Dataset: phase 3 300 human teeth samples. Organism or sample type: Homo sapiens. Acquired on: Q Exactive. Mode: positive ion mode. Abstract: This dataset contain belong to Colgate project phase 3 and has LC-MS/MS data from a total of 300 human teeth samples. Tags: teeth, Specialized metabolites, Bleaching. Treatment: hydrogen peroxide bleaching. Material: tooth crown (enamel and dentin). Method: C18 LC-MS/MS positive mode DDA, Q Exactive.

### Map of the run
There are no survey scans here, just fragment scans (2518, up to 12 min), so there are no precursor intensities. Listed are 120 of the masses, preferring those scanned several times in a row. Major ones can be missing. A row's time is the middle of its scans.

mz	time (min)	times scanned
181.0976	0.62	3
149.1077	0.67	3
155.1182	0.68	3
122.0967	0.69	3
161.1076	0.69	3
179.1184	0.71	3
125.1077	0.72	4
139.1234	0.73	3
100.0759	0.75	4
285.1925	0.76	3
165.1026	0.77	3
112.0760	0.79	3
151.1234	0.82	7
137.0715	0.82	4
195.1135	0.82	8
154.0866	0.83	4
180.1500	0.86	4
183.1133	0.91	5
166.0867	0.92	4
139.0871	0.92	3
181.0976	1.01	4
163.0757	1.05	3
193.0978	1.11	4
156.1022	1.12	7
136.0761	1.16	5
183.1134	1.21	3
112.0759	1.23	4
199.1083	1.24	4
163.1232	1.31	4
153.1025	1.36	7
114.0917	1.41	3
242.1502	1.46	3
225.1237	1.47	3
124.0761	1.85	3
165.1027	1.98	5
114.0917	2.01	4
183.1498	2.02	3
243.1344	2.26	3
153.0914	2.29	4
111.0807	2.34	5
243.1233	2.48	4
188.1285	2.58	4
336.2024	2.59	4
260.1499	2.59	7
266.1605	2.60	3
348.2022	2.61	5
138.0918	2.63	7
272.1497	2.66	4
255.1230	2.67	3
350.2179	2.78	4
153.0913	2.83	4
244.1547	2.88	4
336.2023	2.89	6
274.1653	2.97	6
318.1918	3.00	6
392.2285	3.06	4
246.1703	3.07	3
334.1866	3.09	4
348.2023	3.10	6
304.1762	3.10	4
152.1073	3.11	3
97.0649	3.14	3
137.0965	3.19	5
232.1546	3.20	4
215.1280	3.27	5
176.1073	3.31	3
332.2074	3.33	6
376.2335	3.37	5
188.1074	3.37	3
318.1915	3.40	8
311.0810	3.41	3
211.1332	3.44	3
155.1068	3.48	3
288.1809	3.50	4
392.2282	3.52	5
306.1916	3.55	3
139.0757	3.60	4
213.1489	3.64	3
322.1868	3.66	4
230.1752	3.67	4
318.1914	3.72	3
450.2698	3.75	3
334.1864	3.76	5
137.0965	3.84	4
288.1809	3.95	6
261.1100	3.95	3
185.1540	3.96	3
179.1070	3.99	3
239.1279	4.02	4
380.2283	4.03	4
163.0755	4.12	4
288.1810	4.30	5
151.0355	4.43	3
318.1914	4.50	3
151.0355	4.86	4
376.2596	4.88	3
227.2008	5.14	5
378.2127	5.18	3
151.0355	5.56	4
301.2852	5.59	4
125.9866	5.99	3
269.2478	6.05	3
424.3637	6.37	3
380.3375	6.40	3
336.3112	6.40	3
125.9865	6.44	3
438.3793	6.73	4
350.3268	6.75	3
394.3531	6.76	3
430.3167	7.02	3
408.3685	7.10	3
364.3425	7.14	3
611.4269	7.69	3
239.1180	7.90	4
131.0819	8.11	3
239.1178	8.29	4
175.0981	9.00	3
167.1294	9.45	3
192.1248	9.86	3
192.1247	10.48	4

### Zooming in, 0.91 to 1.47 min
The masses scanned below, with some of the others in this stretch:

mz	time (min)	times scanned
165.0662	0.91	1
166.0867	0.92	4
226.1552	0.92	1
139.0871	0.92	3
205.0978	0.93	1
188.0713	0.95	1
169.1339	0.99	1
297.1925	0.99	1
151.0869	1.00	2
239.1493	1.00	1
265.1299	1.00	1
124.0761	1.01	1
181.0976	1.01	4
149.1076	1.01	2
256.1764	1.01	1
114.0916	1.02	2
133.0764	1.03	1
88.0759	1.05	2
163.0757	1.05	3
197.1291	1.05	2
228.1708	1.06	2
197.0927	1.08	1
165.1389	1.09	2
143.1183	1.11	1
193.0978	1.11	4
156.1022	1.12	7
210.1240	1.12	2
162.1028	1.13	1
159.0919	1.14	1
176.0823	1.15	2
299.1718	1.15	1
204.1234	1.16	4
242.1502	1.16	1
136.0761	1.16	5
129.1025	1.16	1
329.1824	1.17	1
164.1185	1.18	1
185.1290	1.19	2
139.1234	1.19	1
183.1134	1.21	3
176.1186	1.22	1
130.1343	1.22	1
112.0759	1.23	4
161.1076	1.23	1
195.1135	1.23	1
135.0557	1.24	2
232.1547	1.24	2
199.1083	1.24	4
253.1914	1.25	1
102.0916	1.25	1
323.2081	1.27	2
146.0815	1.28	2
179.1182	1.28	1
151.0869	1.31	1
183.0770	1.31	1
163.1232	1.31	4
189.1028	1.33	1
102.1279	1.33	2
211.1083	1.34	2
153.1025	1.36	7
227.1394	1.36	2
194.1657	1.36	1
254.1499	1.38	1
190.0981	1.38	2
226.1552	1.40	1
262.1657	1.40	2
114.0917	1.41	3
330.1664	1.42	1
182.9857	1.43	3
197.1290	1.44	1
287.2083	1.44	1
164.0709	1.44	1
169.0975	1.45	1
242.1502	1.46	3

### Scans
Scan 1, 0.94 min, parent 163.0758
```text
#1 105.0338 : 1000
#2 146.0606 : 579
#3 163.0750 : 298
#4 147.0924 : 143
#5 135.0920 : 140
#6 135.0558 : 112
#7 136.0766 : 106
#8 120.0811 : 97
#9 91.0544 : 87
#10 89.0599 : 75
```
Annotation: The ion is C10H11O2+.

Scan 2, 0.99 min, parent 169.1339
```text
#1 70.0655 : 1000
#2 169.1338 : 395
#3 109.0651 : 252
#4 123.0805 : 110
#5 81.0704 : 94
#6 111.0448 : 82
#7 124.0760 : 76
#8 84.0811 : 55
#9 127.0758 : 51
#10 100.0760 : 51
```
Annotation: The ion is C9H17N2O+.
Assigned peaks: 70.0655 = C4H8N+ | 81.0704 = C6H9+ | 84.0811 = C5H10N+ | 100.0760 = C5H10NO+ | 109.0651 = C7H9O+ | 123.0805 = C8H11O+ | 124.0760 = C7H10NO+ | 169.1338 = precursor

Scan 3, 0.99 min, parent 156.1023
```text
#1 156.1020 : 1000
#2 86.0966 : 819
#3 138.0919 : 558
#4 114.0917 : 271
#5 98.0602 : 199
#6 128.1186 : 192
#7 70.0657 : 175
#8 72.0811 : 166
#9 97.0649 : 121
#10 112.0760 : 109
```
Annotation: The ion is C8H14NO2+.
Assigned peaks: 70.0657 = C4H8N+ | 72.0811 = C4H10N+ | 86.0966 = C5H12N+ | 97.0649 = C6H9O+ | 98.0602 = C5H8NO+ | 112.0760 = C6H10NO+ | 114.0917 = C6H12NO+ | 138.0919 = C8H12NO+ | 156.1020 = precursor

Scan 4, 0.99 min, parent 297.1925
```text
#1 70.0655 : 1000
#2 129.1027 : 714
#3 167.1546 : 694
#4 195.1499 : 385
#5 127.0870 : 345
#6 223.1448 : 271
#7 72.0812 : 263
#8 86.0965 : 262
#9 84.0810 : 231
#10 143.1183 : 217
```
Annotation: C14H25N4O3+; most likely C14H24N4O3 as [M+H]+. No structure assigned. Likely class: Carboxylic acids and derivatives.
Assigned peaks: 70.0655 = C4H8N+ | 72.0812 = C4H10N+ | 84.0810 = C5H10N+ | 86.0965 = C5H12N+ | 127.0870 = C6H11N2O+ | 129.1027 = C6H13N2O+ | 143.1183 = C7H15N2O+ | 167.1546 = C10H19N2+ | 195.1499 = C11H19N2O+ | 223.1448 = C12H19N2O2+

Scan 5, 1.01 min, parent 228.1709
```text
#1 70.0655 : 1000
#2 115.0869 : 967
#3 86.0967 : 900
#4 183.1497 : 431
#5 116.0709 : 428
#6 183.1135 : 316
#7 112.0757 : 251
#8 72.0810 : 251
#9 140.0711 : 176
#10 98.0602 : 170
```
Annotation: The ion is C11H22N3O2+.
Assigned peaks: 70.0655 = C4H8N+ | 72.0810 = C4H10N+ | 86.0967 = C5H12N+ | 98.0602 = C5H8NO+ | 112.0757 = C6H10NO+ | 115.0869 = C5H11N2O+ | 116.0709 = C5H10NO2+ | 140.0711 = C7H10NO2+ | 183.1135 = C9H15N2O2+ | 183.1497 = C10H19N2O+

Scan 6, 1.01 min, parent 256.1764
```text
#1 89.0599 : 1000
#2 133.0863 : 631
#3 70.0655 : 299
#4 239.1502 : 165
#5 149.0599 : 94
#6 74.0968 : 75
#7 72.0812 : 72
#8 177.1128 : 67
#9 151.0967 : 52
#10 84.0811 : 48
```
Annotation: The ion is C10H26NO6+. Likely class: Organooxygen compounds.
Assigned peaks: 89.0599 = C4H9O2+ | 133.0863 = C6H13O3+ | 151.0967 = C6H15O4+ | 177.1128 = C8H17O4+ | 239.1502 = C10H23O6+

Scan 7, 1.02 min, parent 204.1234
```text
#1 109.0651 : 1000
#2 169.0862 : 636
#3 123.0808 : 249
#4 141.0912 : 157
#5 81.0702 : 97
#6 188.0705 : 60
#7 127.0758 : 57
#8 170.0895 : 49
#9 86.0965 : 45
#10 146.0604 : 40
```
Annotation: The ion is C9H18NO4+. Likely class: Lactones.
Assigned peaks: 81.0702 = C6H9+ | 109.0651 = C7H9O+ | 123.0808 = C8H11O+ | 127.0758 = C7H11O2+ | 141.0912 = C8H13O2+ | 169.0862 = C9H13O3+

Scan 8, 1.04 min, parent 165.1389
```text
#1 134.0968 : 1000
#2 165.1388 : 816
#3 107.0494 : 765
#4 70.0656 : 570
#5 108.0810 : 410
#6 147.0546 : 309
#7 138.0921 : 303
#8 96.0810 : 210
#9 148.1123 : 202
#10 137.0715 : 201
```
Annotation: The ion is C10H17N2+.
Assigned peaks: 70.0656 = C4H8N+ | 96.0810 = C6H10N+ | 108.0810 = C7H10N+ | 134.0968 = C9H12N+ | 148.1123 = C10H14N+ | 165.1388 = precursor
Chance of each structure for C10H16N2 [M+H]+: 1-methyl-2-(1-methylpyrrolidin-2-yl)pyrrole, CN1CCCC1c1cccn1C, p=0.10 | something else, p=0.90

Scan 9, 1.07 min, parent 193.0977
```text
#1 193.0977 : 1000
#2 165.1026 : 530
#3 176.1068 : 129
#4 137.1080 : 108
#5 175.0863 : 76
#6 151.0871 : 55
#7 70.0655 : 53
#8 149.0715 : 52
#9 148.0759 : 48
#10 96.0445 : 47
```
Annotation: Tentative composition C10H13N2O2+.
Assigned peaks: 70.0655 = C4H8N+ | 96.0445 = C5H6NO+ | 137.1080 = C8H13N2+ | 148.0759 = C9H10NO+ | 149.0715 = C8H9N2O+ | 151.0871 = C8H11N2O+ | 165.1026 = C9H13N2O+ | 175.0863 = C10H11N2O+ | 193.0977 = precursor

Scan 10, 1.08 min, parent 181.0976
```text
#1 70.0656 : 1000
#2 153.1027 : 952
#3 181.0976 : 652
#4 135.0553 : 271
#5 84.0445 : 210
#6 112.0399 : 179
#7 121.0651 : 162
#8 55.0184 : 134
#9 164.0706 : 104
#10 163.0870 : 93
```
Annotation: The ion is C9H13N2O2+.
Assigned peaks: 55.0184 = C3H3O+ | 70.0656 = C4H8N+ | 84.0445 = C4H6NO+ | 112.0399 = C5H6NO2+ | 121.0651 = C8H9O+ | 135.0553 = C7H7N2O+ | 153.1027 = C8H13N2O+ | 163.0870 = C9H11N2O+ | 164.0706 = C9H10NO2+ | 181.0976 = precursor

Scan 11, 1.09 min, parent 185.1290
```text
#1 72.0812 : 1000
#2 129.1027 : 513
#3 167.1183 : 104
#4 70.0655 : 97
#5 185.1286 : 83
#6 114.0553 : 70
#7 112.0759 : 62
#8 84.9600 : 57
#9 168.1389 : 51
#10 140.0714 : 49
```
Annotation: The ion is C9H17N2O2+.
Assigned peaks: 70.0655 = C4H8N+ | 72.0812 = C4H10N+ | 112.0759 = C6H10NO+ | 114.0553 = C5H8NO2+ | 129.1027 = C6H13N2O+ | 140.0714 = C7H10NO2+ | 167.1183 = C9H15N2O+ | 185.1286 = precursor

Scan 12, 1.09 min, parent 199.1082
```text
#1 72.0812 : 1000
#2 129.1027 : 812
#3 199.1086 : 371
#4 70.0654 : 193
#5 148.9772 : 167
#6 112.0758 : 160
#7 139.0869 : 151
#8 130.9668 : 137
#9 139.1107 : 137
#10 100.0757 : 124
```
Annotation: The ion is C9H15N2O3+. Likely class: Carboxylic acids and derivatives.
Assigned peaks: 70.0654 = C4H8N+ | 72.0812 = C4H10N+ | 100.0757 = C5H10NO+ | 112.0758 = C6H10NO+ | 129.1027 = C6H13N2O+ | 139.0869 = C7H11N2O+ | 199.1086 = precursor

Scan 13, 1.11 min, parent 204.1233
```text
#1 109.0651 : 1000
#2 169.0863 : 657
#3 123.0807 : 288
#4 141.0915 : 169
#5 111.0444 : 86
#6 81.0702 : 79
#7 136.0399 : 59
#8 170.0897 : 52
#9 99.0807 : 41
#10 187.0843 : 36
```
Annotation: The ion is C9H18NO4+. Likely class: Lactones.
Assigned peaks: 81.0702 = C6H9+ | 99.0807 = C6H11O+ | 109.0651 = C7H9O+ | 111.0444 = C6H7O2+ | 123.0807 = C8H11O+ | 141.0915 = C8H13O2+ | 169.0863 = C9H13O3+

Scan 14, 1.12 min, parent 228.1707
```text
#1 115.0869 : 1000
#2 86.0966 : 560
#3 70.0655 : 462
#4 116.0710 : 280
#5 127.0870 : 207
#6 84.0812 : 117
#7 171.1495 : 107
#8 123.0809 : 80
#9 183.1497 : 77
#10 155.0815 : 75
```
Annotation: The ion is C11H22N3O2+.
Assigned peaks: 70.0655 = C4H8N+ | 84.0812 = C5H10N+ | 86.0966 = C5H12N+ | 115.0869 = C5H11N2O+ | 116.0710 = C5H10NO2+ | 123.0809 = C8H11O+ | 127.0870 = C6H11N2O+ | 155.0815 = C7H11N2O2+ | 171.1495 = C9H19N2O+ | 183.1497 = C10H19N2O+

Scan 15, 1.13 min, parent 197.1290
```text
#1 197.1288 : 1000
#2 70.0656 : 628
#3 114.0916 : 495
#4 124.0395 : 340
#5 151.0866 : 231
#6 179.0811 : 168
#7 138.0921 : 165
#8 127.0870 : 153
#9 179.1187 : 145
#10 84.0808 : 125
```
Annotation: The ion is C10H17N2O2+.
Assigned peaks: 70.0656 = C4H8N+ | 84.0808 = C5H10N+ | 114.0916 = C6H12NO+ | 124.0395 = C6H6NO2+ | 127.0870 = C6H11N2O+ | 138.0921 = C8H12NO+ | 151.0866 = C8H11N2O+ | 179.1187 = C10H15N2O+ | 197.1288 = precursor

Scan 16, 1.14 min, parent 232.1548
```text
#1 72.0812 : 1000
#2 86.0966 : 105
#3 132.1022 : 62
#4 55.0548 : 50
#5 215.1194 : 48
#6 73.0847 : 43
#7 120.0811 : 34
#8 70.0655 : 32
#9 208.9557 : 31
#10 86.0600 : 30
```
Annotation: The ion is C11H22NO4+.
Assigned peaks: 55.0548 = C4H7+ | 72.0812 = C4H10N+ | 86.0966 = C5H12N+ | 132.1022 = C6H14NO2+

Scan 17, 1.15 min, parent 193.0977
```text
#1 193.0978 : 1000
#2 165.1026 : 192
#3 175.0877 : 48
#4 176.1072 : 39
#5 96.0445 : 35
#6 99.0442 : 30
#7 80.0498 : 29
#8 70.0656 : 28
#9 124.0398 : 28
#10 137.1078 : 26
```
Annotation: The ion is C10H13N2O2+.
Assigned peaks: 70.0656 = C4H8N+ | 80.0498 = C5H6N+ | 96.0445 = C5H6NO+ | 99.0442 = C5H7O2+ | 124.0398 = C6H6NO2+ | 137.1078 = C8H13N2+ | 165.1026 = C9H13N2O+ | 175.0877 = C10H11N2O+ | 193.0978 = precursor

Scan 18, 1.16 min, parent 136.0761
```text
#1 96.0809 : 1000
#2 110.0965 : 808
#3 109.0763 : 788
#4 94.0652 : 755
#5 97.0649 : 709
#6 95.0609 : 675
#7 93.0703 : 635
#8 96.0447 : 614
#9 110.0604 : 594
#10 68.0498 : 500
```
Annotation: The ion is C8H10NO+.
Assigned peaks: 68.0498 = C4H6N+ | 93.0703 = C7H9+ | 94.0652 = C6H8N+ | 96.0447 = C5H6NO+ | 97.0649 = C6H9O+ | 110.0604 = C6H8NO+

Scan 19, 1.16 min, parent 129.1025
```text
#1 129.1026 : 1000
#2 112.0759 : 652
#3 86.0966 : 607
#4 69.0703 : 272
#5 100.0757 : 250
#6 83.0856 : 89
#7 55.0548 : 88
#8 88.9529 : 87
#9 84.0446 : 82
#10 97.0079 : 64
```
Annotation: The ion is C6H13N2O+.
Assigned peaks: 55.0548 = C4H7+ | 69.0703 = C5H9+ | 84.0446 = C4H6NO+ | 86.0966 = C5H12N+ | 100.0757 = C5H10NO+ | 112.0759 = C6H10NO+ | 129.1026 = precursor

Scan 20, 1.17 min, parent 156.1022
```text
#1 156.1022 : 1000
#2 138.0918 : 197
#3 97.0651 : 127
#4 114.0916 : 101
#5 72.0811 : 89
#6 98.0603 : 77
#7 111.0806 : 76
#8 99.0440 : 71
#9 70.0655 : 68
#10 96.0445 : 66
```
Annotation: The ion is C8H14NO2+.
Assigned peaks: 70.0655 = C4H8N+ | 72.0811 = C4H10N+ | 96.0445 = C5H6NO+ | 97.0651 = C6H9O+ | 98.0603 = C5H8NO+ | 99.0440 = C5H7O2+ | 111.0806 = C7H11O+ | 114.0916 = C6H12NO+ | 138.0918 = C8H12NO+ | 156.1022 = precursor

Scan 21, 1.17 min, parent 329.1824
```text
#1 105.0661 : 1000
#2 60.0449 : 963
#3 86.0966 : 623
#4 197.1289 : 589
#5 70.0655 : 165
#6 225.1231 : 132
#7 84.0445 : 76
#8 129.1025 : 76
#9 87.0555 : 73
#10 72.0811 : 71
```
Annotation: C14H25N4O5+; most likely C14H24N4O5 as [M+H]+. No structure assigned.
Assigned peaks: 60.0449 = C2H6NO+ | 70.0655 = C4H8N+ | 72.0811 = C4H10N+ | 84.0445 = C4H6NO+ | 86.0966 = C5H12N+ | 87.0555 = C3H7N2O+ | 105.0661 = C3H9N2O2+ | 129.1025 = C6H13N2O+ | 197.1289 = C10H17N2O2+ | 225.1231 = C11H17N2O3+
Chance of each structure for C14H24N4O5 [M+H]+: CC(C)CC(NC(=O)C1CCC(=O)N1)C(=O)NC(CO)C(N)=O (in silico), p=0.10 | something else, p=0.90

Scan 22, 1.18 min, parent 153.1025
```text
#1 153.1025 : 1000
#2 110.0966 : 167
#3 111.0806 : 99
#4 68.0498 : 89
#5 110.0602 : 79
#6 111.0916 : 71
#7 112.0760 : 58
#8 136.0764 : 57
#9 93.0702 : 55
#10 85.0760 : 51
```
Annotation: The ion is C8H13N2O+.
Assigned peaks: 68.0498 = C4H6N+ | 85.0760 = C4H9N2+ | 93.0702 = C7H9+ | 110.0602 = C6H8NO+ | 110.0966 = C7H12N+ | 111.0806 = C7H11O+ | 111.0916 = C6H11N2+ | 112.0760 = C6H10NO+ | 136.0764 = C8H10NO+ | 153.1025 = precursor

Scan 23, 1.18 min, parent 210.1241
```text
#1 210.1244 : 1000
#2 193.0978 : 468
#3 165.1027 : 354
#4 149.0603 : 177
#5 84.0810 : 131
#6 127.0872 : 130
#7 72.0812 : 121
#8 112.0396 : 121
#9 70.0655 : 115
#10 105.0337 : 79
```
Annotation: The ion is C10H16N3O2+.
Assigned peaks: 70.0655 = C4H8N+ | 72.0812 = C4H10N+ | 84.0810 = C5H10N+ | 105.0337 = C7H5O+ | 112.0396 = C5H6NO2+ | 127.0872 = C6H11N2O+ | 149.0603 = C9H9O2+ | 165.1027 = C9H13N2O+ | 193.0978 = C10H13N2O2+ | 210.1244 = precursor

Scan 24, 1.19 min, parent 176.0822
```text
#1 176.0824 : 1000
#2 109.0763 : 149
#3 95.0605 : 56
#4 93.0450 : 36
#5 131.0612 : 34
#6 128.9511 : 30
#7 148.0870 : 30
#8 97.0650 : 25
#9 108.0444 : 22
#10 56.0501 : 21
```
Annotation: The ion is C9H10N3O+.
Assigned peaks: 56.0501 = C3H6N+ | 93.0450 = C5H5N2+ | 95.0605 = C5H7N2+ | 108.0444 = C6H6NO+ | 109.0763 = C6H9N2+ | 131.0612 = C8H7N2+ | 148.0870 = C8H10N3+ | 176.0824 = precursor

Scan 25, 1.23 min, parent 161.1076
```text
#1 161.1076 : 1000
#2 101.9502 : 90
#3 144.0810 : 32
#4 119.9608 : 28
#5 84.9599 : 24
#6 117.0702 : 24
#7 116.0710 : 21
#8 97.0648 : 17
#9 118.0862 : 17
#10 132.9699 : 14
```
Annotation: C10H13N2+; most likely C10H12N2 as [M+H]+. No structure assigned.

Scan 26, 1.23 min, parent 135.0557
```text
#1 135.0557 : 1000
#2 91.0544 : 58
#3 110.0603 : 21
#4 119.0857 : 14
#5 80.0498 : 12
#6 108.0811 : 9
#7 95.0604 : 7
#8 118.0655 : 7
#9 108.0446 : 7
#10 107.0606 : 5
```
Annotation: The ion is C7H7N2O+.

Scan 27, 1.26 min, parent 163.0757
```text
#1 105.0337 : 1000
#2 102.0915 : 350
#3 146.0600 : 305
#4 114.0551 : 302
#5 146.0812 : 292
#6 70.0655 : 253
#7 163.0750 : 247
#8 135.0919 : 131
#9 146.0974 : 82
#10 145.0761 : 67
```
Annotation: Low-mass fragments fit 102.0915 C5H12NO+, 70.0655 C4H8N+. Often a marker: 70.0655 (proline immonium); isomers are possible.

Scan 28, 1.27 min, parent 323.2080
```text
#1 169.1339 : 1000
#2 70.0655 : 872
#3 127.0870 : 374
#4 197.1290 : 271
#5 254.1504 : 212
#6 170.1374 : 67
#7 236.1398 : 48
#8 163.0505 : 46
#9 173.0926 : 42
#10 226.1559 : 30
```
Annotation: C16H27N4O3+; most likely C16H26N4O3 as [M+H]+. No structure assigned.
Assigned peaks: 70.0655 = C4H8N+ | 127.0870 = C6H11N2O+ | 163.0505 = C8H7N2O2+ | 169.1339 = C9H17N2O+ | 173.0926 = C7H13N2O3+ | 197.1290 = C10H17N2O2+ | 236.1398 = C12H18N3O2+ | 254.1504 = C12H20N3O3+

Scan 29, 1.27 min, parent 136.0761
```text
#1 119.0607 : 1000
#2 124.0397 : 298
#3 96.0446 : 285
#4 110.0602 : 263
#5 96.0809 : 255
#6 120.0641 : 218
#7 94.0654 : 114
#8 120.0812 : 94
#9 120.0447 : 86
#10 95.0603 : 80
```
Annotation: Tentative composition C8H10NO+. Much of the strong signal is not assigned to this ion.

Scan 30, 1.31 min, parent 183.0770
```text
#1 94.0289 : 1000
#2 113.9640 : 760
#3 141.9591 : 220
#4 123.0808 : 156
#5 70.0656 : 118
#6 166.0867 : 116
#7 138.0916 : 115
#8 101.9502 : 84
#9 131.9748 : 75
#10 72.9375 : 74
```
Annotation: C8H11N2O3+; most likely C8H10N2O3 as [M+H]+. No structure assigned.

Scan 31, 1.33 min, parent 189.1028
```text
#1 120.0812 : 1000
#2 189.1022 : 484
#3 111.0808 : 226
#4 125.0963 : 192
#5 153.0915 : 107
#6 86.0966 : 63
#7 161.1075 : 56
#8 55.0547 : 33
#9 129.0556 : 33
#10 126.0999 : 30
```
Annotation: Tentative composition C11H13N2O+.
Assigned peaks: 111.0808 = C7H11O+ | 120.0812 = C8H10N+ | 161.1075 = C10H13N2+ | 189.1022 = precursor

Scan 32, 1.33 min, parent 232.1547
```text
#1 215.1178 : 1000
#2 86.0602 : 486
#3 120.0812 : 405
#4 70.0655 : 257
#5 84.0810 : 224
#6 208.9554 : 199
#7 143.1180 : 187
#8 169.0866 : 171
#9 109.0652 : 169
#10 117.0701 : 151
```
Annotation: Low-mass fragments fit 86.0602 C4H8NO+, 84.0810 C5H10N+, 70.0655 C4H8N+. Often a marker: 84.0810 (lysine or pipecolate immonium), 70.0655 (proline immonium); isomers are possible.

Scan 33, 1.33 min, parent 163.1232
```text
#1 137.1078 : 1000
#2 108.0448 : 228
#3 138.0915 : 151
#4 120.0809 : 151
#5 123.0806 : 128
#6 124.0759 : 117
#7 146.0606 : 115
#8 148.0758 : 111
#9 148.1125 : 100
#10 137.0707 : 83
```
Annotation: The ion is C10H15N2+. A better scan would help confirm this.
Assigned peaks: 120.0809 = C8H10N+ | 137.1078 = C8H13N2+

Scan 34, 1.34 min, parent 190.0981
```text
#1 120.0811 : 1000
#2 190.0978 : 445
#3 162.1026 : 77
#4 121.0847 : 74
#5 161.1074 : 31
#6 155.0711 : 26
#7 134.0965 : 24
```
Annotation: The ion is C10H12N3O+. A better scan would help confirm this.
Assigned peaks: 120.0811 = C8H10N+ | 162.1026 = C9H12N3+ | 190.0978 = precursor

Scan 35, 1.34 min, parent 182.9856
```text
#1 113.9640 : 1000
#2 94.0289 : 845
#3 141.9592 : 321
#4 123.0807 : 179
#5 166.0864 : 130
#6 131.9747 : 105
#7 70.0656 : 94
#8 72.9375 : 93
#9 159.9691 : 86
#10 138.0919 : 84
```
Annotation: Probably not a sample metabolite as such: iron adduct ion, FeC5H7N2O2+.

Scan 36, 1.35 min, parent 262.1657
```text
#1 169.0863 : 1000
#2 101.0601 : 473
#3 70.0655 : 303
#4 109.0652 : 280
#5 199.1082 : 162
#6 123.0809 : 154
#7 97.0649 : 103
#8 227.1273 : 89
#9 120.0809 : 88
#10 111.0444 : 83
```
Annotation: Tentative composition C12H24NO5+.
Assigned peaks: 97.0649 = C6H9O+ | 101.0601 = C5H9O2+ | 109.0652 = C7H9O+ | 111.0444 = C6H7O2+ | 123.0809 = C8H11O+ | 169.0863 = C9H13O3+

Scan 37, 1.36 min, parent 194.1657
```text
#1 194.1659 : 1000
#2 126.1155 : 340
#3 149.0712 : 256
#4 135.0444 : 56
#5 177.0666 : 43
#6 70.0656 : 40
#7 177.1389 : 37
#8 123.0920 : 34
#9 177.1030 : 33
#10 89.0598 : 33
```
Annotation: Tentative composition C11H20N3+. Another ion of the same compound would help confirm this.
Assigned peaks: 70.0656 = C4H8N+ | 123.0920 = C7H11N2+ | 177.1389 = C11H17N2+ | 194.1659 = precursor

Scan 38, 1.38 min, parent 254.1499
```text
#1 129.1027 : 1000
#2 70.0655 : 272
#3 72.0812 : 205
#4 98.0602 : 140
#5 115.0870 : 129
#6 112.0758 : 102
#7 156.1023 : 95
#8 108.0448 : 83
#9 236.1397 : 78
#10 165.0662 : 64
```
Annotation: Tentative composition C12H20N3O3+. A better scan would help confirm this.
Assigned peaks: 70.0655 = C4H8N+ | 72.0812 = C4H10N+ | 98.0602 = C5H8NO+ | 108.0448 = C6H6NO+ | 112.0758 = C6H10NO+ | 115.0870 = C5H11N2O+ | 129.1027 = C6H13N2O+ | 156.1023 = C8H14NO2+ | 165.0662 = C8H9N2O2+ | 236.1397 = C12H18N3O2+

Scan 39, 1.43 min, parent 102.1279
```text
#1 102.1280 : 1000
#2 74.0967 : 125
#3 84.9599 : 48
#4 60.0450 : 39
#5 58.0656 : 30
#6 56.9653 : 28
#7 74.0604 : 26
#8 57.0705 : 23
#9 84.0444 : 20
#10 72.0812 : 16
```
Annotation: Likely Triethylamine, CCN(CC)CC (C6H15N, [M+H]+). Likely class: Organonitrogen compounds.
Assigned peaks: 57.0705 = C4H9+ | 58.0656 = C3H8N+ | 72.0812 = C4H10N+ | 74.0967 = C4H12N+ | 102.1280 = precursor
Chance of each structure for C6H15N [M+H]+: Triethylamine, CCN(CC)CC, p=0.72 | something else, p=0.28

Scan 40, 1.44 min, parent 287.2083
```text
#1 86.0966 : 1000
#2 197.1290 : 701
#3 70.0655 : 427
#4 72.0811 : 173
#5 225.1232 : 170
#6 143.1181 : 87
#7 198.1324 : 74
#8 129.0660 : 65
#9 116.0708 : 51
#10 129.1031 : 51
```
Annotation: Formula candidates: C13H27N4O3+ 0.74. If right, neutral C13H26N4O3, [M+H]+. Under C13H27N4O3+: assigned ions: 197.1290 C10H17N2O2+, 143.1181 C7H15N2O+, 129.1031 C6H13N2O+, 129.0660 C5H9N2O2+, 116.0708 C5H10NO2+, 86.0966 C5H12N+, 72.0811 C4H10N+, 70.0655 C4H8N+.

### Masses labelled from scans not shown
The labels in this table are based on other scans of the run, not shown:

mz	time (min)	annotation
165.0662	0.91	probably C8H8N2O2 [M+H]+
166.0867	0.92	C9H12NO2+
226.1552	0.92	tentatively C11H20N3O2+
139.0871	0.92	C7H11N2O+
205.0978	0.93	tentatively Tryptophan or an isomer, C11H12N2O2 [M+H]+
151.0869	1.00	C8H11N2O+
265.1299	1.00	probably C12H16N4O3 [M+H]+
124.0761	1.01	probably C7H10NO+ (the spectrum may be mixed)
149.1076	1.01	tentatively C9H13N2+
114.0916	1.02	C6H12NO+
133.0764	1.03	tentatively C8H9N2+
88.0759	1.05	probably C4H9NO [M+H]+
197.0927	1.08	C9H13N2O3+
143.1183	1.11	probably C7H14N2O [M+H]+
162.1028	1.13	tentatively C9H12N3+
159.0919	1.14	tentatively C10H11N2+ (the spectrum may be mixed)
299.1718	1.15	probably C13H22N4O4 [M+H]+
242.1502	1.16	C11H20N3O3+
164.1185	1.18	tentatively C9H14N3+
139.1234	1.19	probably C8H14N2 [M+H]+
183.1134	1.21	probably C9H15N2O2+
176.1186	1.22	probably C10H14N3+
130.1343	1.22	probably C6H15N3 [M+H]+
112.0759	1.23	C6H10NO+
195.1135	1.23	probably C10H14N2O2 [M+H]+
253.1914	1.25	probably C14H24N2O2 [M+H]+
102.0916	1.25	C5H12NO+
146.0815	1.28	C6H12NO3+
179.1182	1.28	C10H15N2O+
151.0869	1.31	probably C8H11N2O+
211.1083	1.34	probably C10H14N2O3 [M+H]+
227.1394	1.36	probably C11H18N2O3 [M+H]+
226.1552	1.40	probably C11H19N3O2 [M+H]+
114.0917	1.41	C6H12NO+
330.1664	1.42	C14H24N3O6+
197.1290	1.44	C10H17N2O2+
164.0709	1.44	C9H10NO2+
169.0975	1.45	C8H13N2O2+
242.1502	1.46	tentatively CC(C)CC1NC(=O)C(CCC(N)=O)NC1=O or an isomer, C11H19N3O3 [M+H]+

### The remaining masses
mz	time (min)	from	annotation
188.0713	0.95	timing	probably [M+H-NH3]+ of the molecule that gives 205.0978 (tentatively Tryptophan or an isomer)
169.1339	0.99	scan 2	C9H17N2O+
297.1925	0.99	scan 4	probably C14H24N4O3 [M+H]+
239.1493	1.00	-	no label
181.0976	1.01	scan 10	C9H13N2O2+
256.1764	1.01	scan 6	C10H26NO6+
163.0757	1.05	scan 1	probably C10H11O2+
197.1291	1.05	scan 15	C10H17N2O2+
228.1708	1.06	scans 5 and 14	C11H22N3O2+
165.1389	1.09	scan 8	C10H17N2+
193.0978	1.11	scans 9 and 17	tentatively C10H13N2O2+
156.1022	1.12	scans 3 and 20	C8H14NO2+
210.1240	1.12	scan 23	C10H16N3O2+
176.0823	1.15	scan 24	C9H10N3O+
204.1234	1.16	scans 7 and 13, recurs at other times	C9H18NO4+ (perhaps background, or a peak's tail)
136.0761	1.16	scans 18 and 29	C8H10NO+
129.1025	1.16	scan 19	C6H13N2O+
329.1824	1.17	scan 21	probably C14H24N4O5 [M+H]+
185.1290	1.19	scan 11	C9H17N2O2+
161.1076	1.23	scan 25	probably C10H12N2 [M+H]+
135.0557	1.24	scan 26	probably C7H7N2O+
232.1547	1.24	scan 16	C11H22NO4+
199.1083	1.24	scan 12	C9H15N2O3+
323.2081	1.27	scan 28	probably C16H26N4O3 [M+H]+
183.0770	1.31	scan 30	probably C8H10N2O3 [M+H]+
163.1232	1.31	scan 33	probably C10H15N2+
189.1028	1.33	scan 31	tentatively C11H13N2O+
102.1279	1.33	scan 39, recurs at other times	likely Triethylamine, C6H15N [M+H]+, usually a lab contaminant (perhaps background, or a peak's tail)
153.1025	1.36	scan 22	C8H13N2O+
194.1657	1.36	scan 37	tentatively C11H20N3+
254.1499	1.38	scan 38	tentatively C12H20N3O3+
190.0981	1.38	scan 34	probably C10H12N3O+
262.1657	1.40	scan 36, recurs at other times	tentatively C12H24NO5+ (perhaps background, or a peak's tail)
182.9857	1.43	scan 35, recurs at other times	probably an iron adduct ion (perhaps background, or a peak's tail)
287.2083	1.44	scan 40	no label

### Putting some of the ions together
- At 0.93 min, 2 masses probably come from one molecule, tentatively Tryptophan or an isomer (C11H12N2O2): 205.0978 [M+H]+ and 188.0713 [M+H-NH3]+.